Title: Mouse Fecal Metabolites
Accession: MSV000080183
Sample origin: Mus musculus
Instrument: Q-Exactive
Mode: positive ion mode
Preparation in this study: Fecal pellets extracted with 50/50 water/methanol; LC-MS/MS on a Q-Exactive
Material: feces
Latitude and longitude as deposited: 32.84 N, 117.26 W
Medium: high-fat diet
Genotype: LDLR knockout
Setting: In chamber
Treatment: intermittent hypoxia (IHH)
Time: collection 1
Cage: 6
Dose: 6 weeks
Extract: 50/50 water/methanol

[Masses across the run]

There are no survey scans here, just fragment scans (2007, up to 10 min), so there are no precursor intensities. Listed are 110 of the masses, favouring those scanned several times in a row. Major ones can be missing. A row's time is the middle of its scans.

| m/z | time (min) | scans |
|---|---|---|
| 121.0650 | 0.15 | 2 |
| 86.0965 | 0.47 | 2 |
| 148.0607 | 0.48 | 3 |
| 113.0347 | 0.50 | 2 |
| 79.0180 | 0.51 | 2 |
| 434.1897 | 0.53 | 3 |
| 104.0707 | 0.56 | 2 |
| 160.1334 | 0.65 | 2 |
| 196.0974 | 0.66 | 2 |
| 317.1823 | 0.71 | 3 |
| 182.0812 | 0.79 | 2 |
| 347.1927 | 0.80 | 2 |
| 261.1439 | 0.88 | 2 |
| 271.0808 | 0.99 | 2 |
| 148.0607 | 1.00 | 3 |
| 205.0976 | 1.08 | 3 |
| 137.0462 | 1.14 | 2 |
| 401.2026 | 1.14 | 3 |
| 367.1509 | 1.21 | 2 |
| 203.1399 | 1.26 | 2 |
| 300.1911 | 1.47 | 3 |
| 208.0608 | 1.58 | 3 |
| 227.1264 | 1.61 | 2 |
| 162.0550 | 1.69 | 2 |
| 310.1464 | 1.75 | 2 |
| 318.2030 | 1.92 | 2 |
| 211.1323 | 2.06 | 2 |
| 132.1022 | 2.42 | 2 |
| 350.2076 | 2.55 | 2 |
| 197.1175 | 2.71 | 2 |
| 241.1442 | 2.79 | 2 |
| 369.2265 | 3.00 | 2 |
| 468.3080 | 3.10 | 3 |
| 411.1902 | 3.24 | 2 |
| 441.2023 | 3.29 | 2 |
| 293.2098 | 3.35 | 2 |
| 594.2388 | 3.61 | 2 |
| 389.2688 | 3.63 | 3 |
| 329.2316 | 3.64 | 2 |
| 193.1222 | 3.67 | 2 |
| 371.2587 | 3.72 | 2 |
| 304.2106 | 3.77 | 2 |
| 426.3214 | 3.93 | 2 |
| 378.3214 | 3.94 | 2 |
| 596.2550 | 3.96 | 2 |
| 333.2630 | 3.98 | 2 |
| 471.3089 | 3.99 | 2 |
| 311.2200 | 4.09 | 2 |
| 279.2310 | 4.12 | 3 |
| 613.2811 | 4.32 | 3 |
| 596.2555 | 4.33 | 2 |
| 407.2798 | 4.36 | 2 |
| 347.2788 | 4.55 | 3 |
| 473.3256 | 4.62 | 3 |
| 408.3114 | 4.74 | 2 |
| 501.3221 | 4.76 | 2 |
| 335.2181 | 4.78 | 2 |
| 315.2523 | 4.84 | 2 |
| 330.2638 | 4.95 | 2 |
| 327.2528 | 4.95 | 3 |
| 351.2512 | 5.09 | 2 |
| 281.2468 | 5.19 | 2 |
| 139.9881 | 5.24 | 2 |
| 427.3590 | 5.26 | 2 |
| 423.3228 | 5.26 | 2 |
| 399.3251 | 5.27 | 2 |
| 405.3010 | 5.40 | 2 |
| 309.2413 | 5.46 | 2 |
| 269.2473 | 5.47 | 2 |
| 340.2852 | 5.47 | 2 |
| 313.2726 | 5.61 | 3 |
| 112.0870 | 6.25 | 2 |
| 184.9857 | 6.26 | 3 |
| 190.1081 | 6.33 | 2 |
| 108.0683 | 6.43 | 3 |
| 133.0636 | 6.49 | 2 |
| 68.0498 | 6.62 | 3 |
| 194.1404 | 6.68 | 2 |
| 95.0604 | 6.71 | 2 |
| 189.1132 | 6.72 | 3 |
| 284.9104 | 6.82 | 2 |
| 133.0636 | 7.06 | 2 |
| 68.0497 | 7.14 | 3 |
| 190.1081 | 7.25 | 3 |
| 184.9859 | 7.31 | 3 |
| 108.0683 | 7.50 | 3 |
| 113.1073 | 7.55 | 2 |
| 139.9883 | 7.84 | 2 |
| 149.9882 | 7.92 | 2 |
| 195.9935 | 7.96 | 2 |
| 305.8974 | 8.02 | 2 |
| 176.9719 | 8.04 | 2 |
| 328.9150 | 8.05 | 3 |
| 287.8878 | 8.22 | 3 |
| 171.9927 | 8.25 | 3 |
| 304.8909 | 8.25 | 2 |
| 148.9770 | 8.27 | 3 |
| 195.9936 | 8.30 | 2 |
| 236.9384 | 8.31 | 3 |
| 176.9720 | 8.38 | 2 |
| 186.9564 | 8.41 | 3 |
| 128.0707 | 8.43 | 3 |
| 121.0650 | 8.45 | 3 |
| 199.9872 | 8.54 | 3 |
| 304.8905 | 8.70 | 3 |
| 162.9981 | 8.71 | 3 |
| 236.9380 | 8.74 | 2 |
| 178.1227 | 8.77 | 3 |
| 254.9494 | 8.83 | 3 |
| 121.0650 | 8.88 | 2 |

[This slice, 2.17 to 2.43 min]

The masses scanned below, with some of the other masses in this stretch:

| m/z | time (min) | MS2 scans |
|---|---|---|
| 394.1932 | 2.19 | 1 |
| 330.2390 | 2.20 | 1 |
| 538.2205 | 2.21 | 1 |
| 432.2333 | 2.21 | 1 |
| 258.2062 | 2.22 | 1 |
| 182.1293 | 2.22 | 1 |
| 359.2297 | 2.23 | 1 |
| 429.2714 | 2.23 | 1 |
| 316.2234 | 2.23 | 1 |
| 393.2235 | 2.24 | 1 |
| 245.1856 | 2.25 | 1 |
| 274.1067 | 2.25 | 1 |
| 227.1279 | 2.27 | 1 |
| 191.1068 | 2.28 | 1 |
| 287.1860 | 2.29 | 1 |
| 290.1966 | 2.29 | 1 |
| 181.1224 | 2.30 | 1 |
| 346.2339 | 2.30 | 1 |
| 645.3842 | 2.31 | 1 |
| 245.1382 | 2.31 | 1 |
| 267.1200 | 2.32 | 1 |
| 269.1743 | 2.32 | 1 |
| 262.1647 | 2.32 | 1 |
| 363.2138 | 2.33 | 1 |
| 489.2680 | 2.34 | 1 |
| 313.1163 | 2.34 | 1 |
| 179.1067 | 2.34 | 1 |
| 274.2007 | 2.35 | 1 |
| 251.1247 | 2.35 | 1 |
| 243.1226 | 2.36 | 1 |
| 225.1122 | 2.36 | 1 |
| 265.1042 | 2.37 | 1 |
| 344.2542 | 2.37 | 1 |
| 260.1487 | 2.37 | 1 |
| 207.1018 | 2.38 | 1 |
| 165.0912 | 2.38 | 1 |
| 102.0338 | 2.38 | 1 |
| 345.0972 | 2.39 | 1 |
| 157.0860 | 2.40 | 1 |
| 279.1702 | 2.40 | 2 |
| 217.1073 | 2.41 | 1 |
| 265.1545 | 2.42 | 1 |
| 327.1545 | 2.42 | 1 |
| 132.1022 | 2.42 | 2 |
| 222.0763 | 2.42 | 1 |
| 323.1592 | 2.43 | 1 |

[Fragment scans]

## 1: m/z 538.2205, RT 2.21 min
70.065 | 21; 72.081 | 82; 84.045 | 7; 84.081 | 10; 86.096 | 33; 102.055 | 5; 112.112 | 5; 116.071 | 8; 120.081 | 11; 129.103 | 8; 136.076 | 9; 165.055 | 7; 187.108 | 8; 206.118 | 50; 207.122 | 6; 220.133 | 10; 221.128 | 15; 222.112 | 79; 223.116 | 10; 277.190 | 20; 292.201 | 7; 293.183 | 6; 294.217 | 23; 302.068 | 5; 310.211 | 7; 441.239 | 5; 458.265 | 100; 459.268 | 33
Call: C25H36N3O8S+; most likely C25H35N3O8S as [M+H]+. No structure assigned.
Peak assignments: m/z 70.065 C4H8N+; m/z 72.081 C4H10N+; m/z 84.045 C4H6NO+; m/z 84.081 C5H10N+; m/z 86.096 C5H12N+; m/z 102.055 C4H8NO2+; m/z 112.112 C7H14N+; m/z 116.071 C5H10NO2+; m/z 120.081 C8H10N+; m/z 129.103 C6H13N2O+; m/z 136.076 C8H10NO+; m/z 165.055 C9H9O3+; m/z 187.108 C8H15N2O3+; m/z 206.118 C12H16NO2+; m/z 220.133 C13H18NO2+; m/z 221.128 C12H17N2O2+; m/z 222.112 C12H16NO3+; m/z 277.190 C16H25N2O2+; m/z 292.201 C16H26N3O2+; m/z 294.217 C16H28N3O2+; m/z 310.211 C16H28N3O3+; m/z 441.239 C25H33N2O5+; m/z 458.265 C25H36N3O5+

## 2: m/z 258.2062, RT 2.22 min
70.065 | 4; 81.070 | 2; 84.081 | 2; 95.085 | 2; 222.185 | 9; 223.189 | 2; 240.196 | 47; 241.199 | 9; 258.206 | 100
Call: C14H28NO3+; most likely C14H27NO3 as [M+H]+. No structure assigned.
Chance of each structure for C14H27NO3 [M+H]+: CC1NC(CCCCCCCC(=O)O)CCC1O (0.21); other (0.79)
Peak assignments: m/z 70.065 C4H8N+; m/z 222.185 C14H24NO+; m/z 240.196 C14H26NO2+; m/z 258.206 precursor

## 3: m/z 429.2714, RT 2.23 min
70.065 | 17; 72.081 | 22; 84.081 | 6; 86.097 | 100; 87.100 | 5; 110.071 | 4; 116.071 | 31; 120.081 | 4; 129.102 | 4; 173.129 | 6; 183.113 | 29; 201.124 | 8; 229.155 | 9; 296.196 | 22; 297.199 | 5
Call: C20H37N4O6+; most likely C20H36N4O6 as [M+H]+. No structure assigned.
Peak assignments: m/z 70.065 C4H8N+; m/z 72.081 C4H10N+; m/z 84.081 C5H10N+; m/z 86.097 C5H12N+; m/z 116.071 C5H10NO2+; m/z 173.129 C8H17N2O2+; m/z 183.113 C9H15N2O2+; m/z 201.124 C9H17N2O3+; m/z 229.155 C11H21N2O3+; m/z 296.196 C15H26N3O3+

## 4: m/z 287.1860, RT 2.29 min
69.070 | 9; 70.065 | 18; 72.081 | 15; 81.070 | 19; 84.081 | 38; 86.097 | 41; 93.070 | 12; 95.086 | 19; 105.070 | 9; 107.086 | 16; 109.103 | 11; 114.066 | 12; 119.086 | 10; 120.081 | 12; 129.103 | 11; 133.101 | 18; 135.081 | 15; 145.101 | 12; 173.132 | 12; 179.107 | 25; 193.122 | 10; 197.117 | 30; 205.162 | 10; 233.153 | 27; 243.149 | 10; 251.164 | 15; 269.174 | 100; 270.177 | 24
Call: Neutral losses: 2 H2O to 251.164, 3 H2O to 233.153. By mass alone: 120.081 C8H10N+, 119.086 C9H11+, 109.103 C8H13+, 107.086 C8H11+, 95.086 C7H11+, 93.070 C7H9+, 86.097 C5H12N+, 84.081 C5H10N+, 81.070 C6H9+, 72.081 C4H10N+, 70.065 C4H8N+, 69.070 C5H9+. Possible markers: 86.097 (leucine or isoleucine immonium), 84.081 (lysine or pipecolate immonium), 70.065 (proline immonium). Ranked ion formulas (unconfirmed): C16H23N4O+ 0.43.

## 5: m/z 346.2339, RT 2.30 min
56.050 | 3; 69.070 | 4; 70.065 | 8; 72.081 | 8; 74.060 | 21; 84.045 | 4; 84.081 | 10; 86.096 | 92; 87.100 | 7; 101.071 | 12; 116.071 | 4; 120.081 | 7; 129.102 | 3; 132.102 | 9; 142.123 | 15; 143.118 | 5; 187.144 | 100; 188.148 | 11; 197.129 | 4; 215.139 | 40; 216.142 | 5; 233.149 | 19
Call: C16H32N3O5+; most likely C16H31N3O5 as [M+H]+. No structure assigned.
Chance of each structure for C16H31N3O5 [M+H]+: Thr-Ile-Ile, CCC(C)C(NC(=O)C(NC(=O)C(N)C(C)O)C(C)CC)C(=O)O (0.13); Thr-Ile-Leu, CCC(C)C(NC(=O)C(N)C(C)O)C(=O)NC(CC(C)C)C(=O)O (0.07); Thr-Leu-Ile, CCC(C)C(NC(=O)C(CC(C)C)NC(=O)C(N)C(C)O)C(=O)O (0.05); other (0.75)
Peak assignments: m/z 70.065 C4H8N+; m/z 72.081 C4H10N+; m/z 74.060 C3H8NO+; m/z 84.045 C4H6NO+; m/z 84.081 C5H10N+; m/z 86.096 C5H12N+; m/z 101.071 C4H9N2O+; m/z 120.081 C8H10N+; m/z 132.102 C6H14NO2+; m/z 142.123 C8H16NO+; m/z 143.118 C7H15N2O+; m/z 187.144 C9H19N2O2+; m/z 215.139 C10H19N2O3+; m/z 233.149 C10H21N2O4+

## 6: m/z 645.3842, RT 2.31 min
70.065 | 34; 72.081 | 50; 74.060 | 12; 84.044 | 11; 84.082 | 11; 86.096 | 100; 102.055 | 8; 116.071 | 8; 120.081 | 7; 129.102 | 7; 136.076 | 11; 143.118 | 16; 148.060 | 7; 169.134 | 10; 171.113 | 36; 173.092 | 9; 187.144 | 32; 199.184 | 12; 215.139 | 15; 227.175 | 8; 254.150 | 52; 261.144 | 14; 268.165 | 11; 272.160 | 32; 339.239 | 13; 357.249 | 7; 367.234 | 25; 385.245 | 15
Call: C29H53N6O10+; most likely C29H52N6O10 as [M+H]+. No structure assigned.
Peak assignments: m/z 70.065 C4H8N+; m/z 72.081 C4H10N+; m/z 74.060 C3H8NO+; m/z 84.044 C4H6NO+; m/z 84.082 C5H10N+; m/z 86.096 C5H12N+; m/z 102.055 C4H8NO2+; m/z 116.071 C5H10NO2+; m/z 120.081 C8H10N+; m/z 129.102 C6H13N2O+; m/z 136.076 C8H10NO+; m/z 143.118 C7H15N2O+; m/z 169.134 C9H17N2O+; m/z 171.113 C8H15N2O2+; m/z 173.092 C7H13N2O3+; m/z 187.144 C9H19N2O2+; m/z 215.139 C10H19N2O3+; m/z 227.175 C12H23N2O2+; m/z 254.150 C12H20N3O3+; m/z 268.165 C13H22N3O3+; m/z 272.160 C12H22N3O4+; m/z 357.249 C17H33N4O4+

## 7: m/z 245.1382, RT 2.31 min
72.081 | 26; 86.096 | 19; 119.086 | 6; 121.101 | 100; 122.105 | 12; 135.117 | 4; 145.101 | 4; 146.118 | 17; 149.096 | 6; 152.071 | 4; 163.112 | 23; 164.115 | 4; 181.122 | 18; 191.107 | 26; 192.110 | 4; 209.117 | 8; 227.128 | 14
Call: Neutral losses: H2O to 227.128, 3 H2O to 191.107, CH2O2 + H2O to 181.122. By mass alone: 119.086 C9H11+, 86.096 C5H12N+, 72.081 C4H10N+. Possible markers: 86.096 (leucine or isoleucine immonium). Ranked ion formulas (unconfirmed): C13H17N4O+ 0.13.

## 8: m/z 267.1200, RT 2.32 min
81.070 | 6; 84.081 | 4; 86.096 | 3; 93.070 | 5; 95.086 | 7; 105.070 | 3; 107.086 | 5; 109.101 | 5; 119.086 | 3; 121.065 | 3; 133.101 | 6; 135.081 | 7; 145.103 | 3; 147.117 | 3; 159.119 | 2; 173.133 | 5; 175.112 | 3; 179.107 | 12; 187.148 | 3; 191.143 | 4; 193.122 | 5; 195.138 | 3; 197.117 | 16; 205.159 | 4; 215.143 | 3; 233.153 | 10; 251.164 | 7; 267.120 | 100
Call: By mass alone: 109.101 C8H13+, 107.086 C8H11+, 105.070 C8H9+, 95.086 C7H11+, 93.070 C7H9+, 86.096 C5H12N+, 84.081 C5H10N+, 81.070 C6H9+. Possible markers: 86.096 (leucine or isoleucine immonium), 84.081 (lysine or pipecolate immonium).

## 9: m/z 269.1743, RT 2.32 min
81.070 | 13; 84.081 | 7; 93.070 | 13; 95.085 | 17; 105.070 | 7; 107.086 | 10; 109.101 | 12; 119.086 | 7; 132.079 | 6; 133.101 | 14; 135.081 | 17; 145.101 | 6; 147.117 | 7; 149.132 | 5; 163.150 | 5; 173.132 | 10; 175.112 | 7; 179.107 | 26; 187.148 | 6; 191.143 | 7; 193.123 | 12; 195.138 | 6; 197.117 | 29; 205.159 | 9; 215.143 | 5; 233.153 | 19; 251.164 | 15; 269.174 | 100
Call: Neutral losses: H2O to 251.164, 2 H2O to 233.153, 3 H2O to 215.143, CH2O2 + H2O to 205.159. By mass alone: 149.132 C11H17+, 147.117 C11H15+, 133.101 C10H13+, 119.086 C9H11+, 109.101 C8H13+, 107.086 C8H11+, 105.070 C8H9+, 95.085 C7H11+, 93.070 C7H9+, 84.081 C5H10N+, 81.070 C6H9+. Possible markers: 84.081 (lysine or pipecolate immonium).

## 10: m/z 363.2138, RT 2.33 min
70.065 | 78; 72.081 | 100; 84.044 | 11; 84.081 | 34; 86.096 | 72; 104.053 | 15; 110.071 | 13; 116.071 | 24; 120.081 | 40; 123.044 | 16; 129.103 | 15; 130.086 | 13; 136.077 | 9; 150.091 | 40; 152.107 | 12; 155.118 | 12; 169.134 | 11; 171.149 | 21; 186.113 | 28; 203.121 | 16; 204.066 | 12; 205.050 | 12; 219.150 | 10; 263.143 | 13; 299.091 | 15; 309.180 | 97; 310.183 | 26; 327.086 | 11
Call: C16H31N2O7+; most likely C16H30N2O7 as [M+H]+. No structure assigned. A better scan would help confirm this.
Peak assignments: m/z 70.065 C4H8N+; m/z 72.081 C4H10N+; m/z 84.044 C4H6NO+; m/z 84.081 C5H10N+; m/z 86.096 C5H12N+; m/z 116.071 C5H10NO2+; m/z 120.081 C8H10N+; m/z 123.044 C7H7O2+; m/z 129.103 C6H13N2O+; m/z 130.086 C6H12NO2+; m/z 150.091 C9H12NO+; m/z 152.107 C9H14NO+; m/z 155.118 C8H15N2O+; m/z 169.134 C9H17N2O+; m/z 171.149 C9H19N2O+; m/z 186.113 C9H16NO3+; m/z 219.150 C13H19N2O+; m/z 309.180 C16H25N2O4+

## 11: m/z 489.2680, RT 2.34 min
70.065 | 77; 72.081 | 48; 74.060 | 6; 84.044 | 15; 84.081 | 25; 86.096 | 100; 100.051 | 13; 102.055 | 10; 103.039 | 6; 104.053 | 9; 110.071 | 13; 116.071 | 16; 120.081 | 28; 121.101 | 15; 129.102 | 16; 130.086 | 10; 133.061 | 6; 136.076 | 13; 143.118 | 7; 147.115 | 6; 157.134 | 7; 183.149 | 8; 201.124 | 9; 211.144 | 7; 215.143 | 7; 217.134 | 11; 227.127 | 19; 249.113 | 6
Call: Tentative composition C23H38N4NaO6+. Another ion of the same compound would help confirm this.
Peak assignments: m/z 70.065 C4H8N+; m/z 72.081 C4H10N+; m/z 74.060 C3H8NO+; m/z 84.044 C4H6NO+; m/z 84.081 C5H10N+; m/z 86.096 C5H12N+; m/z 100.051 C3H6N3O+; m/z 102.055 C4H8NO2+; m/z 103.039 C4H7O3+; m/z 110.071 C5H8N3+; m/z 116.071 C5H10NO2+; m/z 120.081 C8H10N+; m/z 129.102 C6H13N2O+; m/z 130.086 C6H12NO2+; m/z 133.061 C4H9N2O3+; m/z 136.076 C8H10NO+; m/z 143.118 C7H15N2O+; m/z 157.134 C8H17N2O+; m/z 183.149 C10H19N2O+; m/z 217.134 C13H17N2O+

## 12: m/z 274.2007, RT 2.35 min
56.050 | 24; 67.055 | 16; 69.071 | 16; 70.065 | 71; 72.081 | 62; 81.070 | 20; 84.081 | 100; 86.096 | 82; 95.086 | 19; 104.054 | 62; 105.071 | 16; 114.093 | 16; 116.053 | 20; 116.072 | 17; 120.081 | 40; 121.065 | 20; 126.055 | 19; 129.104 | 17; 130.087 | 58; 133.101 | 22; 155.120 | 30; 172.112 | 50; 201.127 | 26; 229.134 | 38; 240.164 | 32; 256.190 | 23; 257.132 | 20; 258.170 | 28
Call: Tentative composition C14H28NO4+.
Peak assignments: m/z 56.050 C3H6N+; m/z 67.055 C5H7+; m/z 69.071 C5H9+; m/z 70.065 C4H8N+; m/z 72.081 C4H10N+; m/z 81.070 C6H9+; m/z 84.081 C5H10N+; m/z 86.096 C5H12N+; m/z 95.086 C7H11+; m/z 105.071 C8H9+; m/z 114.093 C6H12NO+; m/z 116.072 C5H10NO2+; m/z 120.081 C8H10N+; m/z 121.065 C8H9O+; m/z 126.055 C6H8NO2+; m/z 130.087 C6H12NO2+; m/z 133.101 C10H13+; m/z 172.112 C12H14N+; m/z 256.190 C14H26NO3+; m/z 258.170 C13H24NO4+

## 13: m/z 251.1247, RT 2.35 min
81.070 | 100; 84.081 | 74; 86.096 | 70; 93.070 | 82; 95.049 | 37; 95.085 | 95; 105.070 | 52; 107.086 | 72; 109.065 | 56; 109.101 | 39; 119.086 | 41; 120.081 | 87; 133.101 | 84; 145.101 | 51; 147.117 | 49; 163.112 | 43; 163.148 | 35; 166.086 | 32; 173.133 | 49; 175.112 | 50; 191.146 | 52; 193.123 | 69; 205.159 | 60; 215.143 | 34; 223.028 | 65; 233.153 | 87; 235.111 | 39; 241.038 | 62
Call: By mass alone: 120.081 C8H10N+, 109.101 C8H13+, 107.086 C8H11+, 95.085 C7H11+, 93.070 C7H9+, 86.096 C5H12N+, 84.081 C5H10N+, 81.070 C6H9+. Possible markers: 120.081 (phenylalanine immonium), 86.096 (leucine or isoleucine immonium), 84.081 (lysine or pipecolate immonium).

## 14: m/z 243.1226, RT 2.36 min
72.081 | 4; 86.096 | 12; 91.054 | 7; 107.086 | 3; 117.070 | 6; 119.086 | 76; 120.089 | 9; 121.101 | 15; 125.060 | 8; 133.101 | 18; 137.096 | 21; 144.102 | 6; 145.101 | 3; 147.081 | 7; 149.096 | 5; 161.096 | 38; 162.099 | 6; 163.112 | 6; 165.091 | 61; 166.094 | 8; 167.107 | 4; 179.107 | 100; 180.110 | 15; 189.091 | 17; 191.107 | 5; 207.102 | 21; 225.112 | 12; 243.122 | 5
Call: Neutral losses: H2O to 225.112, 2 H2O to 207.102, 3 H2O to 189.091, CH2O2 + H2O to 179.107. By mass alone: 133.101 C10H13+, 119.086 C9H11+, 91.054 C7H7+, 86.096 C5H12N+. Ranked ion formulas (unconfirmed): C13H15N4O+ 0.11.

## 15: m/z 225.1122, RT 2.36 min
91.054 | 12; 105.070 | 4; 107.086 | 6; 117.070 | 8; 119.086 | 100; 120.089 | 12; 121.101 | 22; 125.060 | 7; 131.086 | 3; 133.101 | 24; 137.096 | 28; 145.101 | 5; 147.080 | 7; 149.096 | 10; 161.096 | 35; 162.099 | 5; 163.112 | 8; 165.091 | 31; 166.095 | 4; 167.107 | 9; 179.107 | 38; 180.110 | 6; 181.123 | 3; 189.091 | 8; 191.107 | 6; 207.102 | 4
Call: C12H17O4+; most likely C12H16O4 as [M+H]+. No structure assigned.
Peak assignments: m/z 91.054 C7H7+; m/z 105.070 C8H9+; m/z 107.086 C8H11+; m/z 117.070 C9H9+; m/z 119.086 C9H11+; m/z 125.060 C7H9O2+; m/z 133.101 C10H13+; m/z 137.096 C9H13O+; m/z 145.101 C11H13+; m/z 147.080 C10H11O+; m/z 149.096 C10H13O+; m/z 161.096 C11H13O+; m/z 163.112 C11H15O+; m/z 165.091 C10H13O2+; m/z 167.107 C10H15O2+; m/z 179.107 C11H15O2+; m/z 189.091 C12H13O2+

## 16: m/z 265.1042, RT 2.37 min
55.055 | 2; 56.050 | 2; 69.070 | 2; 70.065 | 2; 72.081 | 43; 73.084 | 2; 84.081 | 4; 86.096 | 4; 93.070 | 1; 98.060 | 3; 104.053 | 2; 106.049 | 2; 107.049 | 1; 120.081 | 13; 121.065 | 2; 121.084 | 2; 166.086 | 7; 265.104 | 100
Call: Tentative composition C9H17N2O7+. The call may need more than this one scan.
Peak assignments: m/z 55.055 C4H7+; m/z 56.050 C3H6N+; m/z 69.070 C5H9+; m/z 70.065 C4H8N+; m/z 72.081 C4H10N+; m/z 84.081 C5H10N+; m/z 86.096 C5H12N+; m/z 98.060 C5H8NO+; m/z 120.081 C8H10N+; m/z 121.065 C8H9O+; m/z 265.104 precursor

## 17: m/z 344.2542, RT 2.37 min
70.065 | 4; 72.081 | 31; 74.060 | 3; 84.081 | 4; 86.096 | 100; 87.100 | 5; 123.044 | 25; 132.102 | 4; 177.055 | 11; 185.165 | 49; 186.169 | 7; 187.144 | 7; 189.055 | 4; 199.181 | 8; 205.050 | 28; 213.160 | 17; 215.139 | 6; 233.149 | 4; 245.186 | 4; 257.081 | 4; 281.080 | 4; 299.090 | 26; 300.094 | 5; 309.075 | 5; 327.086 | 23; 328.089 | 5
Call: C17H34N3O4+; most likely C17H33N3O4 as [M+H]+. No structure assigned. Likely class: Polypeptides.
Chance of each structure for C17H33N3O4 [M+H]+: Val-Ile-Ile, CCC(C)C(NC(=O)C(NC(=O)C(N)C(C)C)C(C)CC)C(=O)O (0.06); Val-Ile-Leu, CCC(C)C(NC(=O)C(N)C(C)C)C(=O)NC(CC(C)C)C(=O)O (0.04); Val-Leu-Ile, CCC(C)C(NC(=O)C(CC(C)C)NC(=O)C(N)C(C)C)C(=O)O (0.03); other (0.87)
Peak assignments: m/z 70.065 C4H8N+; m/z 72.081 C4H10N+; m/z 86.096 C5H12N+; m/z 123.044 C7H7O2+; m/z 132.102 C6H14NO2+; m/z 177.055 C10H9O3+; m/z 185.165 C10H21N2O+; m/z 187.144 C9H19N2O2+; m/z 199.181 C11H23N2O+; m/z 213.160 C11H21N2O2+; m/z 215.139 C10H19N2O3+; m/z 233.149 C10H21N2O4+

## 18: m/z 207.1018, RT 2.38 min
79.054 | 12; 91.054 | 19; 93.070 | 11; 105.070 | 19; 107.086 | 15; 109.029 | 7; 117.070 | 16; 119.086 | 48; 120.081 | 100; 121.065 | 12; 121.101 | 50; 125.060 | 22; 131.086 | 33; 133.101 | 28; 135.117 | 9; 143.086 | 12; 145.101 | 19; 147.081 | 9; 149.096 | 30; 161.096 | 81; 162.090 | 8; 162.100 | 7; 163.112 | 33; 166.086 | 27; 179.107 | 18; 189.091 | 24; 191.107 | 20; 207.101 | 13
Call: Comes out with scan 15, and together they fit one molecule, C12H16O4, as [M+H]+ there and [M+H-H2O]+ here. Going by this scan only: Neutral losses: H2O to 189.091, CO2 to 163.112, CH2O2 to 161.096, C2H2O3 to 133.101. By mass alone: 145.101 C11H13+, 143.086 C11H11+, 135.117 C10H15+, 133.101 C10H13+, 131.086 C10H11+, 119.086 C9H11+, 117.070 C9H9+, 107.086 C8H11+, 105.070 C8H9+, 93.070 C7H9+, 91.054 C7H7+, 79.054 C6H7+. Possible markers: 91.054 (benzyl or tropylium).

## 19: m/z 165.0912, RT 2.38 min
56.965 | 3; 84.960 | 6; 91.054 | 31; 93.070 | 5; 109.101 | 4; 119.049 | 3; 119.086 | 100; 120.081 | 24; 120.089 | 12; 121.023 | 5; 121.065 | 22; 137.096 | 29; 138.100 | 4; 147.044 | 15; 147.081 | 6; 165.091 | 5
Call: Neutral losses: CO to 137.096, CH2O2 to 119.086. Ranked ion formulas (unconfirmed): C10H13O2+ 0.75. Under C10H13O2+: assigned product ions: 147.081 C10H11O+, 137.096 C9H13O+, 121.065 C8H9O+, 119.086 C9H11+, 93.070 C7H9+, 91.054 C7H7+.

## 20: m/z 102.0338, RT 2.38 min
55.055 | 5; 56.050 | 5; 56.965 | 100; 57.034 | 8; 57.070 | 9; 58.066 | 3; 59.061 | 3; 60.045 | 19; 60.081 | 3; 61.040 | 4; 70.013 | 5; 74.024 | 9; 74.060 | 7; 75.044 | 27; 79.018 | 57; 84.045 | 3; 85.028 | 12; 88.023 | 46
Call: Not annotated.

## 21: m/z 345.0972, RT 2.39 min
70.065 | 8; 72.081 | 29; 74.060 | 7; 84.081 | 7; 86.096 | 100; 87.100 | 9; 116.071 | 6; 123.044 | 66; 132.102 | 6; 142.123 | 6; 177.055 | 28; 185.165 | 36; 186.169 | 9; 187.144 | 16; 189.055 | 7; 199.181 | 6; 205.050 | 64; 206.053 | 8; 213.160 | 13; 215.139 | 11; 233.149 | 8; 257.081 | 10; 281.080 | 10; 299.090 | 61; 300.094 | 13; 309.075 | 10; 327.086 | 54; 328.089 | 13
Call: Neutral losses: H2O to 327.086, 2 H2O to 309.075, CH2O2 to 299.090. By mass alone: 116.071 C5H10NO2+, 86.096 C5H12N+, 84.081 C5H10N+, 74.060 C3H8NO+, 72.081 C4H10N+, 70.065 C4H8N+. Possible markers: 86.096 (leucine or isoleucine immonium).

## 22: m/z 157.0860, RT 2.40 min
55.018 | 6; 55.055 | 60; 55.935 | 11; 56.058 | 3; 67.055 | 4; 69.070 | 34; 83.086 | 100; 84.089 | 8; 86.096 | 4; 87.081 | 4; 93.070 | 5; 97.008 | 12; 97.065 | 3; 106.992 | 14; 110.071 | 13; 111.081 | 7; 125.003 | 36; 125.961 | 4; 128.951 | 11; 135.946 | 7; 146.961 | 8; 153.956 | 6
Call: C8H13O3+; most likely C8H12O3 as [M+H]+. No structure assigned.
Chance of each structure: Suberic acid, O=C(O)CCCCCCC(=O)O as [M+H-H2O]+ (0.19); 4,4-dimethyloxepane-2,7-dione, CC1(C)CCC(=O)OC(=O)C1 as [M+H]+ (0.06); 3-ethyl-3-methyloxane-2,6-dione, CCC1(C)CCC(=O)OC1=O as [M+H]+ (0.05); 3,3-dimethyloxepane-2,7-dione, CC1(C)CCCC(=O)OC1=O as [M+H]+ (0.04); oxonane-2,9-dione, O=C1CCCCCCC(=O)O1 as [M+H]+ (0.04); other (0.62)
Peak assignments: m/z 55.018 C3H3O+; m/z 55.055 C4H7+; m/z 67.055 C5H7+; m/z 69.070 C5H9+; m/z 83.086 C6H11+; m/z 87.081 C5H11O+; m/z 93.070 C7H9+; m/z 111.081 C7H11O+

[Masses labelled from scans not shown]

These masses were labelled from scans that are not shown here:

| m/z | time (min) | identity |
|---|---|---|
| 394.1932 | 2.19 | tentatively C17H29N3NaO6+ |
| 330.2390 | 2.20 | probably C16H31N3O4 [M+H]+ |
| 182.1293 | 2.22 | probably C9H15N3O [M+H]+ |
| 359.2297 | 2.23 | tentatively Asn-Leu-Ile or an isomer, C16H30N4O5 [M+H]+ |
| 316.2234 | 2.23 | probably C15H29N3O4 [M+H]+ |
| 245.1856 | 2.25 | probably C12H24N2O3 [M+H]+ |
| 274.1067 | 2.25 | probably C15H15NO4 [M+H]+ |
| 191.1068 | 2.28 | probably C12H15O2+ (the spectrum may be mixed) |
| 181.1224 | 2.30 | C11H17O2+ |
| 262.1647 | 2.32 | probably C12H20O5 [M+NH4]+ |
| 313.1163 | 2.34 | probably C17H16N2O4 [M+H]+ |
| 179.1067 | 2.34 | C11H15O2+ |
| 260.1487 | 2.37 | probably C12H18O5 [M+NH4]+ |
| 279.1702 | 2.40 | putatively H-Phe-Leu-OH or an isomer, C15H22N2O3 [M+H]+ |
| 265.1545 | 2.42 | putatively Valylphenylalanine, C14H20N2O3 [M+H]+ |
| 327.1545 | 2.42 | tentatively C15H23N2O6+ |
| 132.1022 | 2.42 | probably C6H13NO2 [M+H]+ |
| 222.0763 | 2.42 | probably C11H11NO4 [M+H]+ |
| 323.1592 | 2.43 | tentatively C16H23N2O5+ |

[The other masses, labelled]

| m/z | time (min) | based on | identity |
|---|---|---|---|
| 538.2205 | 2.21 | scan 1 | probably C25H35N3O8S [M+H]+ |
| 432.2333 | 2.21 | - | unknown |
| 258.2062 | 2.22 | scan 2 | probably C14H27NO3 [M+H]+ |
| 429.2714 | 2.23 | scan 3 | probably C20H36N4O6 [M+H]+ |
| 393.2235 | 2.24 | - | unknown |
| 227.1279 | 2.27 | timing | probably [M+H-H2O]+ of the molecule that gives 262.1647 (C12H20O5) |
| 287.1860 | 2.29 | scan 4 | unknown |
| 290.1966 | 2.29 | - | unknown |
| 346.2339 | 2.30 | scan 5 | probably C16H31N3O5 [M+H]+ |
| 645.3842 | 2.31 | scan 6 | probably C29H52N6O10 [M+H]+ |
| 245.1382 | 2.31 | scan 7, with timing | probably [M+H]+ of the molecule that gives 262.1647 (C12H20O5) |
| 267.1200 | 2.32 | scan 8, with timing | probably [M+Na]+ of the molecule that gives 262.1647 (C12H20O5) |
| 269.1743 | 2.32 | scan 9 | unknown |
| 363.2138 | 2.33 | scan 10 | probably C16H30N2O7 [M+H]+ |
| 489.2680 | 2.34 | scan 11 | tentatively C23H38N4NaO6+ |
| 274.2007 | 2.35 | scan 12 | tentatively C14H28NO4+ |
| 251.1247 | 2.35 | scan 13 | unknown |
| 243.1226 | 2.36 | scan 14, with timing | probably [M+H]+ of the molecule that gives 260.1487 (C12H18O5) |
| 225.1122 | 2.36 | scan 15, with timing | probably [M+H-H2O]+ of the molecule that gives 260.1487 (C12H18O5) |
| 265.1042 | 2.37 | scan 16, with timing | tentatively C9H17N2O7+, though it may just be [M+Na]+ of the molecule that gives 260.1487 (C12H18O5) |
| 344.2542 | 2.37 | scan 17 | probably C17H33N3O4 [M+H]+ |
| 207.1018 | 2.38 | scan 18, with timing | probably [M+H-2H2O]+ of the molecule that gives 260.1487 (C12H18O5) |
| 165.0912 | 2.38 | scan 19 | unknown |
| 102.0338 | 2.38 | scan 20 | unknown |
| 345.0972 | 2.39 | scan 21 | unknown |
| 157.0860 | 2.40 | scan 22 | probably C8H12O3 [M+H]+ |
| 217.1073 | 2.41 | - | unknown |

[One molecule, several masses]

- At 2.32 min, 4 masses probably come from one molecule, C12H20O5: 262.1647 [M+NH4]+, 245.1382 [M+H]+, 267.1200 [M+Na]+ and 227.1279 [M+H-H2O]+.
- At 2.37 min, 4 masses probably come from one molecule, C12H18O5: 260.1487 [M+NH4]+, 243.1226 [M+H]+, 225.1122 [M+H-H2O]+ and 207.1018 [M+H-2H2O]+.